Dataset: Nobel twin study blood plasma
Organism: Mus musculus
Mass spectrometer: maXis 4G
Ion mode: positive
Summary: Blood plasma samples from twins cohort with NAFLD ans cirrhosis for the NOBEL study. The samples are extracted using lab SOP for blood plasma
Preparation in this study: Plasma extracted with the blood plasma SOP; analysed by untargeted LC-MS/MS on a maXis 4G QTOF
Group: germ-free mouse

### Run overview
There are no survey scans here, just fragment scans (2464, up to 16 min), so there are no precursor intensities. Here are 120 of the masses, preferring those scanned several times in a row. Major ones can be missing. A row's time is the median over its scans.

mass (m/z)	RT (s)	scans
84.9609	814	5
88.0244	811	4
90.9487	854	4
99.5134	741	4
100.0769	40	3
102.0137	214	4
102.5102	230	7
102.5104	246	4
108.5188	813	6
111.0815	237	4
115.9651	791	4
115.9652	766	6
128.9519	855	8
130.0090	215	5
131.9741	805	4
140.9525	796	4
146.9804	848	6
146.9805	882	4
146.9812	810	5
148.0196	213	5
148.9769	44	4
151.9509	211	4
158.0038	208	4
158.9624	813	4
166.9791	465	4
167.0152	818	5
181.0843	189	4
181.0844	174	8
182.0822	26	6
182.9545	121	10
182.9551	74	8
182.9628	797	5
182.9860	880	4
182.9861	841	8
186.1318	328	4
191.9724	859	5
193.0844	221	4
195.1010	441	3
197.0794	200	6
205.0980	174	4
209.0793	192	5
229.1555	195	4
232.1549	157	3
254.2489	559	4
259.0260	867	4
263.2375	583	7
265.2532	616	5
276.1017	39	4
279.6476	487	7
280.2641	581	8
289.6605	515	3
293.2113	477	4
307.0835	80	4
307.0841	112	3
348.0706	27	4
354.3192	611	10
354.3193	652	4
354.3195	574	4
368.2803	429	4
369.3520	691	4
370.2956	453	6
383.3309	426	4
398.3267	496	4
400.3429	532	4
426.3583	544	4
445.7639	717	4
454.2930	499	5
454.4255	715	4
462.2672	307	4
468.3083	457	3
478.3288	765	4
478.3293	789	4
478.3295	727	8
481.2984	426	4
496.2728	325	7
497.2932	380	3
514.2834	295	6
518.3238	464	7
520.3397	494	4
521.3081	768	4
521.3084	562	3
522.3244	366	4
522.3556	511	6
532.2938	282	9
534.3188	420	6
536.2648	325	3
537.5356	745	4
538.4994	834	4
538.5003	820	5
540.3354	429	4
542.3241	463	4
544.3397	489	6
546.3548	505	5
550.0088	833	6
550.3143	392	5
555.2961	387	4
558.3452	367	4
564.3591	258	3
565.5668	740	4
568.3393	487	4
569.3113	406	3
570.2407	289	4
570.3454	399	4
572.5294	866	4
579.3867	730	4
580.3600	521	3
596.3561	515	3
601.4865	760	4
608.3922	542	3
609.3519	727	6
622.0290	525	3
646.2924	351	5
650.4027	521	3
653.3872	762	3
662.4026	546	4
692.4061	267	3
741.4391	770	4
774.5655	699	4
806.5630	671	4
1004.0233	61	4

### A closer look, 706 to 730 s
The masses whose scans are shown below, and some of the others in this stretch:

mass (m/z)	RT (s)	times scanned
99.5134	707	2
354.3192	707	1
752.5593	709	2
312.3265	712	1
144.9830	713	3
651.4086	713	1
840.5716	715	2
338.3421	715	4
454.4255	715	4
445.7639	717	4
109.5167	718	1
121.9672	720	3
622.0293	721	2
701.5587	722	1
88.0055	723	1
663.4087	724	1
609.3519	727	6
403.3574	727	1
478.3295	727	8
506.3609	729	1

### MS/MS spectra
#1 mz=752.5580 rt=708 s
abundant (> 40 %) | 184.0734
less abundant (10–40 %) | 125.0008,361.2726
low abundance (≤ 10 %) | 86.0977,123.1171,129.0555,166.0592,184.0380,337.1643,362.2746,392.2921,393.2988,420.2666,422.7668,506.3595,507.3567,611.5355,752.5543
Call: The ion is C43H79NO7P+. Likely class: Glycerophospholipids. This scan alone may not settle the call.
Fragment ions:
- 125.0008 C2H6O4P+
- 184.0734 C5H15NO4P+
- 752.5543 C43H79NO7P+ precursor

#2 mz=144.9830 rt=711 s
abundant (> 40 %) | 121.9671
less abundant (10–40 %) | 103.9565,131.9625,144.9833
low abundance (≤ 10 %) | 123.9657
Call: Reads as chromium adduct ion (CrC2H7NO3+). This scan alone may not settle the call.

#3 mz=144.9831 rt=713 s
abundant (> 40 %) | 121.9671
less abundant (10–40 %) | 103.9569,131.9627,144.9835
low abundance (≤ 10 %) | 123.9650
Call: Reads as chromium adduct ion (CrC2H7NO3+). This scan alone may not settle the call.

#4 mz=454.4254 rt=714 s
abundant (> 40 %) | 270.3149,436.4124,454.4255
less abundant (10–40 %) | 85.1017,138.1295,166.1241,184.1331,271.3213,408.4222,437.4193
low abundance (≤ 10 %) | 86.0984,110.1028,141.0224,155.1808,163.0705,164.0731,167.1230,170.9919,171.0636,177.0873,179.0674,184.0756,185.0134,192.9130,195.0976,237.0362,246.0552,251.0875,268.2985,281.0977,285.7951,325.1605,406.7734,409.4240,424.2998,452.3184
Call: The ion is C28H56NO3+. This scan alone may not settle the call.

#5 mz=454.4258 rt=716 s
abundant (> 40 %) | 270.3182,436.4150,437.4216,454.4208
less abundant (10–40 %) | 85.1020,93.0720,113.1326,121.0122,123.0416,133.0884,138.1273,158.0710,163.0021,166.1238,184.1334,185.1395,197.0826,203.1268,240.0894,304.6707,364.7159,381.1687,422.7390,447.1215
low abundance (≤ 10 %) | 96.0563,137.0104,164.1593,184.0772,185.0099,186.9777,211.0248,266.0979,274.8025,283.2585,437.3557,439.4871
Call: Tentative composition C28H56NO3+.
Ranked candidates for C28H55NO3 [M+H]+:
- 10-(octadecylamino)-10-oxodecanoic acid, CCCCCCCCCCCCCCCCCCNC(=O)CCCCCCCCC(=O)O (0.19)
- something else (0.81)
Fragment ions:
- 85.1020 C6H13+
- 113.1326 C8H17+
- 166.1238 C10H16NO+
- 184.1334 C10H18NO2+
- 270.3182 C18H40N+
- 436.4150 C28H54NO2+ (loss of H2O)

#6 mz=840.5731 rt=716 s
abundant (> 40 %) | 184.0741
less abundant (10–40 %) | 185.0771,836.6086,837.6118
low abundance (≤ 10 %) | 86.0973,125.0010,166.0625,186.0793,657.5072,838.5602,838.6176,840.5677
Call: Tentative composition C46H83NO10P+.
Ranked candidates for C46H83NO10P [M+H]+:
- CCCCCC=CCC1OC1CCCCCCCC(=O)OC(COC(=O)CCCCCCCCCCc1oc(CCC)c(C)c1C)COP(=O)(O)OCC[N+](C)(C)C (0.04)
- CCCCCC=CCC1OC1CCCCCCCC(=O)OC(COC(=O)CCCCCCCCc1oc(CCCCC)c(C)c1C)COP(=O)(O)OCC[N+](C)(C)C (0.04)
- CCCCCC=CCC1OC1CCCCCCCC(=O)OCC(COP(=O)(O)OCC[N+](C)(C)C)OC(=O)CCCCCCCCCCc1oc(CCC)c(C)c1C (0.04)
- CCCCCC1OC1CC=CCCCCCCCC(=O)OCC(COP(=O)(O)OCC[N+](C)(C)C)OC(=O)CCCCCCCCCCc1oc(CCC)c(C)c1C (0.03)
- something else (0.85)
Fragment ions:
- 86.0973 C5H12N+
- 125.0010 C2H6O4P+
- 184.0741 C5H15NO4P+

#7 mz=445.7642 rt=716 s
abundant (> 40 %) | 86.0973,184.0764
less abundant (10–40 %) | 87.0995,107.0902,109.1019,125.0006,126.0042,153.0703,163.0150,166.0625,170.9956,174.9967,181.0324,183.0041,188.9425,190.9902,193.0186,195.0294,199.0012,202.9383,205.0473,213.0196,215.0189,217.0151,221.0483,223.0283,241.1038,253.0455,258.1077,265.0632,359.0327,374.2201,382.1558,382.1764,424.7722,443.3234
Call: Not annotated.

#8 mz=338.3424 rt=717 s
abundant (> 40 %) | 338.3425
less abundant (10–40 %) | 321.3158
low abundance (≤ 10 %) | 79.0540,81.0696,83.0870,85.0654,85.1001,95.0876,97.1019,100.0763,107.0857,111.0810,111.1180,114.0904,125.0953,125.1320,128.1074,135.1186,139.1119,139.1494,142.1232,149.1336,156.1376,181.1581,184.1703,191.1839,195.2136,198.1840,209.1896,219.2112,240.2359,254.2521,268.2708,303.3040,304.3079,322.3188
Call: Probably FA 22:1 amide, C22H43NO, as [M+H]+. This scan alone may not settle the call.
Fragment ions:
- 79.0540 C6H7+
- 81.0696 C6H9+
- 83.0870 C6H11+
- 85.0654 C5H9O+
- 97.1019 C7H13+
- 100.0763 C5H10NO+
- 107.0857 C8H11+
- 111.0810 C7H11O+
- 111.1180 C8H15+
- 128.1074 C7H14NO+
- 135.1186 C10H15+
- 139.1119 C9H15O+
- 139.1494 C10H19+
- 142.1232 C8H16NO+
- 149.1336 C11H17+
- 184.1703 C11H22NO+
- 321.3158 C22H41O+ (loss of NH3)
- 338.3425 C22H44NO+ precursor

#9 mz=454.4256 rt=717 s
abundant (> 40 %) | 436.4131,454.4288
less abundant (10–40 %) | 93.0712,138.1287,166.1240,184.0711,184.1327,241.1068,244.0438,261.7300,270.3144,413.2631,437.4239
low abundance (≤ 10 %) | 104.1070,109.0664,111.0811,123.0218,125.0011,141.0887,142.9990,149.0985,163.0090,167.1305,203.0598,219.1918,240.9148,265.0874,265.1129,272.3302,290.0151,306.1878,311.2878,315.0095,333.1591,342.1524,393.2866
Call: Tentative composition C28H56NO3+.

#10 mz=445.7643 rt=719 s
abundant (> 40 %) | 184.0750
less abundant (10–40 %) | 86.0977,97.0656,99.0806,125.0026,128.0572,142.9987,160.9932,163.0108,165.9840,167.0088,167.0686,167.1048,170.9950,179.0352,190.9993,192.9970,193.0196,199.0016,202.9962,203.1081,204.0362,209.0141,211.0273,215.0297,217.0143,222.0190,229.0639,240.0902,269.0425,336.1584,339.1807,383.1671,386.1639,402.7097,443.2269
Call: Not annotated.

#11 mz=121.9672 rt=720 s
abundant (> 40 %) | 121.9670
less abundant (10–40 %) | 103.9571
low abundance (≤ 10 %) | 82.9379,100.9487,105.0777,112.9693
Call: Likely inorganic or metal-containing ion.

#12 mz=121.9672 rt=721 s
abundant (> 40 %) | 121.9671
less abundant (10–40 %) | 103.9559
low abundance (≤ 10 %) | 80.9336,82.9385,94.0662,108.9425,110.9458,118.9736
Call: Likely inorganic or metal-containing ion.

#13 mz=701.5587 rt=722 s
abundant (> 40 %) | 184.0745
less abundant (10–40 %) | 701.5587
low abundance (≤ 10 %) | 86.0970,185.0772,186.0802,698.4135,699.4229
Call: [M+H]+ of SM 34:2;O2, C39H77N2O6P (rule-based lipid annotation). Only the total of carbons and double bonds is known.
Fragment ions:
- 184.0745 C5H15NO4P+
- 701.5587 C39H78N2O6P+ precursor

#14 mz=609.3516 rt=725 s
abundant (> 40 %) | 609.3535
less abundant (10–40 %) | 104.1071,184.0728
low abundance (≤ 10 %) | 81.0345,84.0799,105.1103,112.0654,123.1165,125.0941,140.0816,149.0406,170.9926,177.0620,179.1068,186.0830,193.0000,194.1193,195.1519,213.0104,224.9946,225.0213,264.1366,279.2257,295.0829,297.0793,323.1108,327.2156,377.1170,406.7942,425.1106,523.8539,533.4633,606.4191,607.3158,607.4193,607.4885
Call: No annotation.

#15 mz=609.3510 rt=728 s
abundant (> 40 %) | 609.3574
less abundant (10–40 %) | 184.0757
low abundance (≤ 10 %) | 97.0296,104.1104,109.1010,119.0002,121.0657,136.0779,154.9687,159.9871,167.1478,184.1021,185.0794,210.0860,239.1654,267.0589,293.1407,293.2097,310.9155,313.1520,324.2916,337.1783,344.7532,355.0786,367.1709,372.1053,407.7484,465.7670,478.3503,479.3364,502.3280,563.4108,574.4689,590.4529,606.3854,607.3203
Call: No annotation.

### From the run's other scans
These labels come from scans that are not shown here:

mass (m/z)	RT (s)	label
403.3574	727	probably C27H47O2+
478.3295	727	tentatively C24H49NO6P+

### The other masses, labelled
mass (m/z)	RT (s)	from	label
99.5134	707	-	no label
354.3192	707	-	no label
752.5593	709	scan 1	probably C43H79NO7P+
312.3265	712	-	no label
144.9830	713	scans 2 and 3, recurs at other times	probably a chromium adduct ion (perhaps background, or a peak's tail)
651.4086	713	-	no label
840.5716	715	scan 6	tentatively C46H83NO10P+
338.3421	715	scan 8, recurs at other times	likely FA 22:1 amide, C22H43NO [M+H]+, usually a lab contaminant (perhaps background, or a peak's tail)
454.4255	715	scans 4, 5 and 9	probably C28H56NO3+
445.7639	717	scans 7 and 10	no label
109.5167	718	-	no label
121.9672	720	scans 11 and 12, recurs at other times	probably an inorganic or metal-containing ion (perhaps background, or a peak's tail)
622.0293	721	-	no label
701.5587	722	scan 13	SM 34:2;O2, C39H77N2O6P [M+H]+
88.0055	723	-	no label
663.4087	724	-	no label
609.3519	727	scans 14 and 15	no label
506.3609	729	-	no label